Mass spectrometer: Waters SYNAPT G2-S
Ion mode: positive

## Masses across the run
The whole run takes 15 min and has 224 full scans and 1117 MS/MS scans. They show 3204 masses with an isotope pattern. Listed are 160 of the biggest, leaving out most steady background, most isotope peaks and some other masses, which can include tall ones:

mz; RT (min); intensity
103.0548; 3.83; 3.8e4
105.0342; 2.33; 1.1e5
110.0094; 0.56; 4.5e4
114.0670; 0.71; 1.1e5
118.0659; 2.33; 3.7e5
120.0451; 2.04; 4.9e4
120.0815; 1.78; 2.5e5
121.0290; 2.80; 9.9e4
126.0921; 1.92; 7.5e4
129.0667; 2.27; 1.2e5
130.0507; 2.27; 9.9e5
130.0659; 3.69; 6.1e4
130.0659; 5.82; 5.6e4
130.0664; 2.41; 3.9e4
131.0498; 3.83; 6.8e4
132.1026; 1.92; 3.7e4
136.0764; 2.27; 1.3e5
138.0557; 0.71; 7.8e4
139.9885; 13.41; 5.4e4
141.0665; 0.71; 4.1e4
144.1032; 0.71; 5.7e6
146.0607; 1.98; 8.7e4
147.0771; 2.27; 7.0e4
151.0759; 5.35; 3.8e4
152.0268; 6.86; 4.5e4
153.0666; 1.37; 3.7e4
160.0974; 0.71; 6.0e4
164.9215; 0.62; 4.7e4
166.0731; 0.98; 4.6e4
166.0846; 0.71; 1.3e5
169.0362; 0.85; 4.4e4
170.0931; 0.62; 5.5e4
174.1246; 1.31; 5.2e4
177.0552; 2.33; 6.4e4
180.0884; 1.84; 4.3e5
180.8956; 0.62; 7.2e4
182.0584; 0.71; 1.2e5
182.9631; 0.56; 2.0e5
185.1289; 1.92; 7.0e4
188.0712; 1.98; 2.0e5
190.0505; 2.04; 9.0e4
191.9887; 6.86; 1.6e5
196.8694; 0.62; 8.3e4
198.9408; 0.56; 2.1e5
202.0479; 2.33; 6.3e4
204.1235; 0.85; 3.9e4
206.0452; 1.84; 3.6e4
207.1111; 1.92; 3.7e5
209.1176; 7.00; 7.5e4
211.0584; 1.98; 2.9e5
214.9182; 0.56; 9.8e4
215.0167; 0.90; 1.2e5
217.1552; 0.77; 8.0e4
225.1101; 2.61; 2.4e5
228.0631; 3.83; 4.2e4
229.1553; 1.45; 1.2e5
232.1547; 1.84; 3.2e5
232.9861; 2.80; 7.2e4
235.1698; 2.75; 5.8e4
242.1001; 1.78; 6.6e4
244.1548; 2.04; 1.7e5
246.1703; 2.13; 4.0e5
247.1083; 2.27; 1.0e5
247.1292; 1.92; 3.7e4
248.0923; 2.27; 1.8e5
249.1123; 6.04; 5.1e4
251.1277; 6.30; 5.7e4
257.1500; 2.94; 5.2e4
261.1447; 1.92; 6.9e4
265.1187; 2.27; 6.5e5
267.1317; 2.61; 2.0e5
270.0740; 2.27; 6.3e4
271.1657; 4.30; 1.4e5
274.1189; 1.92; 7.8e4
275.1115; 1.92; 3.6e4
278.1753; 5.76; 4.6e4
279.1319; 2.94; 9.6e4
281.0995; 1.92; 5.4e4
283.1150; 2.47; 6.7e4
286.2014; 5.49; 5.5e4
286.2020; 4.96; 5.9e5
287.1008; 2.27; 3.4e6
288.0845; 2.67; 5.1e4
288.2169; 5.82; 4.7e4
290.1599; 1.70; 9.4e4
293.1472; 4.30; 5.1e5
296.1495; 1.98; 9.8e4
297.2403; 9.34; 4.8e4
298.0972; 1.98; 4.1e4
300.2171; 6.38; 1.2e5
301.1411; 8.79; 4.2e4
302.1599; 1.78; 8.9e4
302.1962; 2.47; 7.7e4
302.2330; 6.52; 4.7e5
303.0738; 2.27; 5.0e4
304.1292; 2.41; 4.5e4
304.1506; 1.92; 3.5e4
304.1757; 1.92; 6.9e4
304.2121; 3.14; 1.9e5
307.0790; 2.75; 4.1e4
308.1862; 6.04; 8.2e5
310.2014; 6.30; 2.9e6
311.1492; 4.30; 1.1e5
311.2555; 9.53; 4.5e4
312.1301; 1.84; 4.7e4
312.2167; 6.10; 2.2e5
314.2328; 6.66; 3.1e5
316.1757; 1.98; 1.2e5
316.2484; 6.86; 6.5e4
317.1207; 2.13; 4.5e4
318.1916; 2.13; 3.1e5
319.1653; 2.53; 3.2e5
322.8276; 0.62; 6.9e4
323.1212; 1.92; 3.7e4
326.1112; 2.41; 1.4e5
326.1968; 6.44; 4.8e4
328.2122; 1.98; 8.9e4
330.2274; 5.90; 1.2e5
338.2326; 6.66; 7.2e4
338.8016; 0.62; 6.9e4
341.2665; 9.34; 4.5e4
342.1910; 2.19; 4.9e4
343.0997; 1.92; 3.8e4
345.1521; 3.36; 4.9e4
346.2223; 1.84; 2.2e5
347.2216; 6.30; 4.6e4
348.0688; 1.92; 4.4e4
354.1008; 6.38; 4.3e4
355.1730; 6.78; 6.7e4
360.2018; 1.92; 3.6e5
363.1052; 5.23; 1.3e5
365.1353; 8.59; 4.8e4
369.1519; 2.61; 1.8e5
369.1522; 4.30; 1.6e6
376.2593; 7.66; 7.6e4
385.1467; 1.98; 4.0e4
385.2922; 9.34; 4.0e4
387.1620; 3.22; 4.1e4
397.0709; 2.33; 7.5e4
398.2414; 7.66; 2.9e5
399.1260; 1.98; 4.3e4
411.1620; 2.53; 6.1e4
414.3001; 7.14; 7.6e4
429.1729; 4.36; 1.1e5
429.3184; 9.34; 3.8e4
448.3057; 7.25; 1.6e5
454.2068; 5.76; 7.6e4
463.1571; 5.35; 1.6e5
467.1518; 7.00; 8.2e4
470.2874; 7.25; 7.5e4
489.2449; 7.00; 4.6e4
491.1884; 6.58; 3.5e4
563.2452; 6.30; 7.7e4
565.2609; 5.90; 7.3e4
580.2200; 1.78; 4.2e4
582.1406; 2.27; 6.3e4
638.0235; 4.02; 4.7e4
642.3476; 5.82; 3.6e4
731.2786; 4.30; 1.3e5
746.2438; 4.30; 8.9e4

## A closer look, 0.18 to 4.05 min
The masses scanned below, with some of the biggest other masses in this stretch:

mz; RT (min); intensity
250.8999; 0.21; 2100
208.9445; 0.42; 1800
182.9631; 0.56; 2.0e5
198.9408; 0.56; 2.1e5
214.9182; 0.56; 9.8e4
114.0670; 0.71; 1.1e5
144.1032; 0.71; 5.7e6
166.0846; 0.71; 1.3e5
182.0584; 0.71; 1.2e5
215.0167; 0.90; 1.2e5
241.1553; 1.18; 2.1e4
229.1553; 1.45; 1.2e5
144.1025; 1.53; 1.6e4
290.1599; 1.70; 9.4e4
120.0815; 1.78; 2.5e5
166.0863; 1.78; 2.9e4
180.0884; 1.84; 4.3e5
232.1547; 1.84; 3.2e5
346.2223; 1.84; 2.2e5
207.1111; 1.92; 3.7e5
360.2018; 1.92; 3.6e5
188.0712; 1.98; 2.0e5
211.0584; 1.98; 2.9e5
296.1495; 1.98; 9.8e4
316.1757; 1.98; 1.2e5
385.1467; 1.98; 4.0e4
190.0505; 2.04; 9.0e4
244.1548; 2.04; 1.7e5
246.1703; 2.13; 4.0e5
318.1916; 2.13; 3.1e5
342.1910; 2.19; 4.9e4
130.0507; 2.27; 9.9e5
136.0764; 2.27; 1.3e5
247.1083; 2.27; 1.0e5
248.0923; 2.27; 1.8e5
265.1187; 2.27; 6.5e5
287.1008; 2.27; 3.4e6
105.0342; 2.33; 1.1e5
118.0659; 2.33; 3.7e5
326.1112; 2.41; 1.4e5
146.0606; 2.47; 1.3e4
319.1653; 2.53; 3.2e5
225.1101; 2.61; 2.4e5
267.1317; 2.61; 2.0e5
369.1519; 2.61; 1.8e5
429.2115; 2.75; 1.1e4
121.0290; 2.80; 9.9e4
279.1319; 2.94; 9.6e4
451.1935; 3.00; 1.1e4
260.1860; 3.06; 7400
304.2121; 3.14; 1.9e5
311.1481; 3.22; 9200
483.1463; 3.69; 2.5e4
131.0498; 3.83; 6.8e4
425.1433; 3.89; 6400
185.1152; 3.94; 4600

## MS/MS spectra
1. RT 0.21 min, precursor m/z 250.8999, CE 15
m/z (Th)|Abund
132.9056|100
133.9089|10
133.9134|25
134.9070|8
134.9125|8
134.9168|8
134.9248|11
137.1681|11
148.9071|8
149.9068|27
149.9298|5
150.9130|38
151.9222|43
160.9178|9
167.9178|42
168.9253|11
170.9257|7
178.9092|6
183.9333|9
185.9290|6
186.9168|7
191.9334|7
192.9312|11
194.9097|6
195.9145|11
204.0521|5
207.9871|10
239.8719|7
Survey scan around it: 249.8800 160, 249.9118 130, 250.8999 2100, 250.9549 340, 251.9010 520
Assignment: Reads as inorganic or metal-containing ion. This scan alone may not settle the call.

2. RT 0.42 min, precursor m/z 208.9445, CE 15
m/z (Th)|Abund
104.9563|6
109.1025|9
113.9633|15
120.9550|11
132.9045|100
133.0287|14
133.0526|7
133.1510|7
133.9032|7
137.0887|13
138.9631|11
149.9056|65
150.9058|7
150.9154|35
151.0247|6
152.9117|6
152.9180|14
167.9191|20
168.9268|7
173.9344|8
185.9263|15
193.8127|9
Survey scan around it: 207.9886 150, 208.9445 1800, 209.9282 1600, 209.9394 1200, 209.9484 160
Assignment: Reads as inorganic or metal-containing ion.

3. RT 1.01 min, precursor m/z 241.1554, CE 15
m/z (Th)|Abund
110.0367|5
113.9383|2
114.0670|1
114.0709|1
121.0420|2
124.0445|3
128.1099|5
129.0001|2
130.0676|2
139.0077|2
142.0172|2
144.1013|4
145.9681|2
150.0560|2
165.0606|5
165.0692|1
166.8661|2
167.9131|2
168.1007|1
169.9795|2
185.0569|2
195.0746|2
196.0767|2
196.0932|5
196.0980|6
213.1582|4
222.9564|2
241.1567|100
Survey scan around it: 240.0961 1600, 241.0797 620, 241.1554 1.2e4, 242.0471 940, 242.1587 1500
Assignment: Best ion formula, uncertain: C12H21N2O3+. This scan alone may not settle the call.

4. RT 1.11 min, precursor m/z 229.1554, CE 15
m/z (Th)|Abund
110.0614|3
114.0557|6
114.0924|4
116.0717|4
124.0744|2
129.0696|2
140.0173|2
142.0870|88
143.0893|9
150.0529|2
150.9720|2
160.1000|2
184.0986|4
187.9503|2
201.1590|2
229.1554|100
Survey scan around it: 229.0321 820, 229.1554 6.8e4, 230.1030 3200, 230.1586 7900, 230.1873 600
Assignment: Fragments: 184.0986 C9H14NO3+, 142.0870 C7H12NO2+, 114.0924 C6H12NO+, 114.0557 C5H8NO2+. Tentatively Tmap, CC(C(=O)N1CCCC1C(=O)[O-])[N+](C)(C)C (C11H21N2O3, [M]+).
Ranked candidates:
  Tmap, CC(C(=O)N1CCCC1C(=O)[O-])[N+](C)(C)C as [M]+ (65%)
  C[N+](C)(C)CCC(=O)N1CCCC1C(=O)O as [M]+ (in silico) (3%)
  none of these (32%)

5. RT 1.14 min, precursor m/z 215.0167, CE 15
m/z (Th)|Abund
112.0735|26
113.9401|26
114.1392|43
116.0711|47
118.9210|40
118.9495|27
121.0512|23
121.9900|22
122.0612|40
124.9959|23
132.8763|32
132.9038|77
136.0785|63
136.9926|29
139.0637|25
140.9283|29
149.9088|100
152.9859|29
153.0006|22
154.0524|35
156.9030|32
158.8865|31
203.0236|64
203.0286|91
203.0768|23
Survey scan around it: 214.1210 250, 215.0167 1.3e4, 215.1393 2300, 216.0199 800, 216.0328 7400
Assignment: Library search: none. No confident formula.

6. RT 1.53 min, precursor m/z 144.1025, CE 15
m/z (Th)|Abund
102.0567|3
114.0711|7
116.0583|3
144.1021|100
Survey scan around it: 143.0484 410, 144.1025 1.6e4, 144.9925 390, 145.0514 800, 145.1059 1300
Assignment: Best ion formula, uncertain: C7H14NO2+. This scan alone may not settle the call.

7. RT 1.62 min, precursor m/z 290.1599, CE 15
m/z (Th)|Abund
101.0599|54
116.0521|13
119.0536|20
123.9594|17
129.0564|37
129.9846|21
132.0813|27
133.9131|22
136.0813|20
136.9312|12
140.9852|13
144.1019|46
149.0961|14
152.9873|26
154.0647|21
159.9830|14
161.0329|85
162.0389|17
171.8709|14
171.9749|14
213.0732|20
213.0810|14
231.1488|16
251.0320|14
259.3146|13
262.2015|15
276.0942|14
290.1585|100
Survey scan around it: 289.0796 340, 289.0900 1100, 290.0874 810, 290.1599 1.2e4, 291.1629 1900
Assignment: Best ion formula, uncertain: C13H24NO6+. This scan alone may not settle the call.

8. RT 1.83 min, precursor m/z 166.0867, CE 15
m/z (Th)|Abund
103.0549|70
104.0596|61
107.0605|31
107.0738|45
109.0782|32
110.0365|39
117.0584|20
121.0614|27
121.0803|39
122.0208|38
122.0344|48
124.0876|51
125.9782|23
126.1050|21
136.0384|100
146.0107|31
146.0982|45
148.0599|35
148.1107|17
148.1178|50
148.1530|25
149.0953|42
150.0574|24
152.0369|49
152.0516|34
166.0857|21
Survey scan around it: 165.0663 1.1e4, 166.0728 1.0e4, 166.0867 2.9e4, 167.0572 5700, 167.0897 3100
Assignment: Fragments: 136.0384 C7H6NO2+, 103.0549 C8H7+. Best ion formula, uncertain: C9H12NO2+. Much of the strong signal is not assigned to this ion.

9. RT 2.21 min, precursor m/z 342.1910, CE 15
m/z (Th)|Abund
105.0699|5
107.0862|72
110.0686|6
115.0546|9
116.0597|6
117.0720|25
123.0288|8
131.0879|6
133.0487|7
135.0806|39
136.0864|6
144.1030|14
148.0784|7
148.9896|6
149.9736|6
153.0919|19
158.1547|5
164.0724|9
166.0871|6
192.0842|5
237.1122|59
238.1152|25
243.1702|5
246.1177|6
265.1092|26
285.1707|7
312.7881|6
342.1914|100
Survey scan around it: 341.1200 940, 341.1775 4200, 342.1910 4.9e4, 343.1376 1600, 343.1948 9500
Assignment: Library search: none. No confident formula. Fragments with one fitting formula: 144.1030 C7H14NO2+, 115.0546 C9H7+, 107.0862 C8H11+, 105.0699 C8H9+.

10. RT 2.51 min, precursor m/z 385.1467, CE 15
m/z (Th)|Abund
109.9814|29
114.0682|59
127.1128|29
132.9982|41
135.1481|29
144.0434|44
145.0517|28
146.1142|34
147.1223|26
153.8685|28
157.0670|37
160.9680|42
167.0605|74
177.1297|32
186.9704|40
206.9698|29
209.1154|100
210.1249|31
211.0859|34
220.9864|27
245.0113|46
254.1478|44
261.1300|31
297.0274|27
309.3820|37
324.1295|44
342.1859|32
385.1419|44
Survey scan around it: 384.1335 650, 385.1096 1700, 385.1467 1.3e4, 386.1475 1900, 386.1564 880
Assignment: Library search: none. No confident formula. Precursor loses C6H8O6 to 209.1154. Fragments with one fitting formula: 127.1128 C8H15O+.

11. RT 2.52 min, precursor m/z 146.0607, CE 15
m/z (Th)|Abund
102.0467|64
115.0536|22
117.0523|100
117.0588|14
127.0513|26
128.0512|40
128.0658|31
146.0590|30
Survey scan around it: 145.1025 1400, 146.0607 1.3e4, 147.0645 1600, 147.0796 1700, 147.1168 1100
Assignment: Best ion formula, uncertain: C9H8NO+.

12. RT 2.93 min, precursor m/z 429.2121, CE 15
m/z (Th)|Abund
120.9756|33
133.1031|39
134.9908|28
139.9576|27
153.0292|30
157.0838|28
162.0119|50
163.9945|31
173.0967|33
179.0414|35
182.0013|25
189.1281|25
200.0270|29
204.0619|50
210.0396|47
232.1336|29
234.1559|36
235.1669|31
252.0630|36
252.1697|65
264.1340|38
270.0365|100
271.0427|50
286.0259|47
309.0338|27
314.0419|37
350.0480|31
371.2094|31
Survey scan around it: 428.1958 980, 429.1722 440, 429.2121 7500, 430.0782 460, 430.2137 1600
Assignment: The ion is C21H33O9+. This scan alone may not settle the call. Much of the strong signal is not assigned to this ion.

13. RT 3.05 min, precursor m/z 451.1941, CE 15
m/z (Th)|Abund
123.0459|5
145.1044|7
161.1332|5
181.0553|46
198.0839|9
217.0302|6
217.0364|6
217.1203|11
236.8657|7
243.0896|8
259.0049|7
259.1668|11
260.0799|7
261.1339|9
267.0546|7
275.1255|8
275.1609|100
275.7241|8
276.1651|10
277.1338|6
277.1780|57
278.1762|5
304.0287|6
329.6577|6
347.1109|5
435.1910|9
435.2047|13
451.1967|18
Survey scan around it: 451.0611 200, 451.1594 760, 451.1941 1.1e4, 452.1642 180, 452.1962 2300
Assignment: Fragments: 275.1609 C15H24NaO3+, 259.1668 C15H24NaO2+, 217.1203 C12H18NaO2+. Best ion formula, uncertain: C21H32NaO9+.

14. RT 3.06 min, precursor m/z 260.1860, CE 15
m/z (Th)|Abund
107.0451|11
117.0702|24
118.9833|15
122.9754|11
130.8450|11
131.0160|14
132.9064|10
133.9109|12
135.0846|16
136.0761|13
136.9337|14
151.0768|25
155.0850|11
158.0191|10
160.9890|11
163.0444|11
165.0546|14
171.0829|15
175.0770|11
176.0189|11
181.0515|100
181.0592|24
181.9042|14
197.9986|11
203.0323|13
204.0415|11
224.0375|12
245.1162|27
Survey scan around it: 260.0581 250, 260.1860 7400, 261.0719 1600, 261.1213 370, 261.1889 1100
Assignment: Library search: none. No confident formula.

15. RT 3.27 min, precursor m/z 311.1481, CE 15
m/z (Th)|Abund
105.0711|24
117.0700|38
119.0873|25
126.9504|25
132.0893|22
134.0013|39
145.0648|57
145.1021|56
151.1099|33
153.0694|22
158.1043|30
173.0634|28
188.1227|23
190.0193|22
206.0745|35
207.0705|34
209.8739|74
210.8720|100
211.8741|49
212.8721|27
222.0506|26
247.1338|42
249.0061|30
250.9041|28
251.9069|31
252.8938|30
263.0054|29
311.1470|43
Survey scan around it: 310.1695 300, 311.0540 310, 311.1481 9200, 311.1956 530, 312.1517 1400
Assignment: Best ion formula, uncertain: C16H23O6+. This scan alone may not settle the call. Much of the strong signal is not assigned to this ion.

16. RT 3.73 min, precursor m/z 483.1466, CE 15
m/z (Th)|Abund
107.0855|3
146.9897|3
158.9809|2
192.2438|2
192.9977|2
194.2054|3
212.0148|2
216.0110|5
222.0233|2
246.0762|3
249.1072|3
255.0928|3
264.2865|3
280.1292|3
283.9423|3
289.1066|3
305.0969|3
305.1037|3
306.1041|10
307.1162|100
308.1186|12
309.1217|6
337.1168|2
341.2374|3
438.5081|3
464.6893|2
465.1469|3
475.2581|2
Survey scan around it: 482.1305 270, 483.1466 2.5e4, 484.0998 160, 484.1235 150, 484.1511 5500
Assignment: Best ion formula, uncertain: C20H28NaO12+. This scan alone may not settle the call.

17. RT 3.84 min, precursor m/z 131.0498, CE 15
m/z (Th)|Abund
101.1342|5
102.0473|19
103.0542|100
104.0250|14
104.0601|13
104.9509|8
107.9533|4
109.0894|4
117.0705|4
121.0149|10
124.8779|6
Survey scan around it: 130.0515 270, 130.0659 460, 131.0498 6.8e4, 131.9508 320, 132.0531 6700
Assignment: The ion is C9H7O+. This scan alone may not settle the call.

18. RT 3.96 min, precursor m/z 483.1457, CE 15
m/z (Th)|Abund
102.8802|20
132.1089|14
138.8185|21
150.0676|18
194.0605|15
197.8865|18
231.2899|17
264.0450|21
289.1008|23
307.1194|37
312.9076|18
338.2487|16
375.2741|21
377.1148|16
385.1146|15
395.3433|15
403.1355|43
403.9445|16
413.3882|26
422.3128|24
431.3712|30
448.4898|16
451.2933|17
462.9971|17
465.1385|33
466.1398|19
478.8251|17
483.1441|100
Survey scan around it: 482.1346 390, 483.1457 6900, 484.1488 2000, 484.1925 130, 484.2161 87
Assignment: Best ion formula, uncertain: C20H28NaO12+. This scan alone may not settle the call. Much of the strong signal is not assigned to this ion.

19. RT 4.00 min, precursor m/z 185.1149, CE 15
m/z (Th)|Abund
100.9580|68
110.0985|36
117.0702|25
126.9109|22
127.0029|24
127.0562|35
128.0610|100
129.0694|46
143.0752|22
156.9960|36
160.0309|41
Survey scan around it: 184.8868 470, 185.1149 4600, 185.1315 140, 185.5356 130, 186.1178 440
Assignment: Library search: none. No confident formula.

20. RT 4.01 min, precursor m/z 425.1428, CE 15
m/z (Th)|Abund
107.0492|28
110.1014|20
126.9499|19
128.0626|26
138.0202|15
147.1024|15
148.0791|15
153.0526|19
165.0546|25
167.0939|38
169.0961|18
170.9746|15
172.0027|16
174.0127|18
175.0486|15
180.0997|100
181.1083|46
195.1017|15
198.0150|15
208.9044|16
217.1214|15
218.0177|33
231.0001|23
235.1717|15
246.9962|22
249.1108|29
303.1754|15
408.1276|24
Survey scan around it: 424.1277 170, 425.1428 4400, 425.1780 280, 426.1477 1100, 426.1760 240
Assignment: Best ion formula, uncertain: C20H25O10+. This scan alone may not settle the call. Much of the strong signal is not assigned to this ion.

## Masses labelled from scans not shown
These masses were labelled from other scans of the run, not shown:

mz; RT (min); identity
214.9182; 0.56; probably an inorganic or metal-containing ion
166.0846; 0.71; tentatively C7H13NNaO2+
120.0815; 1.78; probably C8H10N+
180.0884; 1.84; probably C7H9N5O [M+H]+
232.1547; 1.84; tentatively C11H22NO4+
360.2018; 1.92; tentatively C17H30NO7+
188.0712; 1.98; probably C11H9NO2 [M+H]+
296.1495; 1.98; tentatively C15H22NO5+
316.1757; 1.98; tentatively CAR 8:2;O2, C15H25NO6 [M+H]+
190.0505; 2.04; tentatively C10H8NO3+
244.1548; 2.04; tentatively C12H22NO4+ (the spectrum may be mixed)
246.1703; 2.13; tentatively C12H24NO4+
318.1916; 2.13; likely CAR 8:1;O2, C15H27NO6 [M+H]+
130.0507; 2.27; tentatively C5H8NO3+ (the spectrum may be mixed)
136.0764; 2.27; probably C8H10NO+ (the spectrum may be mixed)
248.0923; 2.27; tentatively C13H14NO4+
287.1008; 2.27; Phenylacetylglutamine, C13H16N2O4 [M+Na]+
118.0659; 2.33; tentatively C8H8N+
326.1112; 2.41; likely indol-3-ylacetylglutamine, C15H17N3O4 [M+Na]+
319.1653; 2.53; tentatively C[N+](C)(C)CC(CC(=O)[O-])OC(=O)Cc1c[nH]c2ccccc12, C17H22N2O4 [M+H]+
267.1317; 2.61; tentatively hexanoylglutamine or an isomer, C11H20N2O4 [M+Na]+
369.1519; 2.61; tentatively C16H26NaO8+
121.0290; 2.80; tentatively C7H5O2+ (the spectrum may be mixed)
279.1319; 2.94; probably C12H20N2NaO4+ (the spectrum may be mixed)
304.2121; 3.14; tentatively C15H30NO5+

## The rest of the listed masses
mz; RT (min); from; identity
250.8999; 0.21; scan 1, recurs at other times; probably an inorganic or metal-containing ion (perhaps background, or a peak's tail)
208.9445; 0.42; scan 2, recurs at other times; probably an inorganic or metal-containing ion (perhaps background, or a peak's tail)
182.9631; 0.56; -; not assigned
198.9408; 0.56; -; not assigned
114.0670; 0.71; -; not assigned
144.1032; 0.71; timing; probably [M+H]+ of the molecule that gives 166.0846 (tentatively C7H13NO2)
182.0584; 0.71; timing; probably [M+K]+ of the molecule that gives 166.0846 (tentatively C7H13NO2)
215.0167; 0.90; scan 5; not assigned
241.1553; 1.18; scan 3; tentatively C12H21N2O3+
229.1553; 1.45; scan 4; tentatively Tmap, C11H21N2O3 [M]+
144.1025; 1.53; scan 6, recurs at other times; tentatively C7H14NO2+ (perhaps background, or a peak's tail)
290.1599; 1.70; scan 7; tentatively C13H24NO6+
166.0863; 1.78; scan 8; tentatively C9H12NO2+ (the spectrum may be mixed), in a PEG-type series, so probably a contaminant
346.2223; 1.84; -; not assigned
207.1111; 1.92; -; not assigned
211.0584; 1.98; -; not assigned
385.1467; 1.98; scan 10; not assigned
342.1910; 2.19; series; likely a PEG-type polymer or detergent, one of a series 44.026 Da apart in neutral mass
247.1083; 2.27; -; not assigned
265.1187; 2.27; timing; probably [M+H]+ of the molecule that gives 287.1008 (Phenylacetylglutamine)
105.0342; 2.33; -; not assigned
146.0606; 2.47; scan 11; tentatively C9H8NO+
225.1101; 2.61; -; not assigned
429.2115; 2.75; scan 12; probably C21H33O9+ (the spectrum may be mixed)
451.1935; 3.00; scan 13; tentatively C21H32NaO9+
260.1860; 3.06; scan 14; not assigned
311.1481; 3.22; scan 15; tentatively C16H23O6+ (the spectrum may be mixed)
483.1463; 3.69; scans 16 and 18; tentatively C20H28NaO12+
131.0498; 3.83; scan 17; probably C9H7O+
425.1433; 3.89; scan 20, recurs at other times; tentatively C20H25O10+ (the spectrum may be mixed) (perhaps background, or a peak's tail)
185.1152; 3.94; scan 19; not assigned

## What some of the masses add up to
- At 0.71 min, 3 masses probably come from one molecule, C7H13NO2: 166.0846 [M+Na]+, 144.1032 [M+H]+ and 182.0584 [M+K]+.
- At 2.27 min, 2 masses probably come from one molecule, Phenylacetylglutamine (C13H16N2O4): 287.1008 [M+Na]+ and 265.1187 [M+H]+.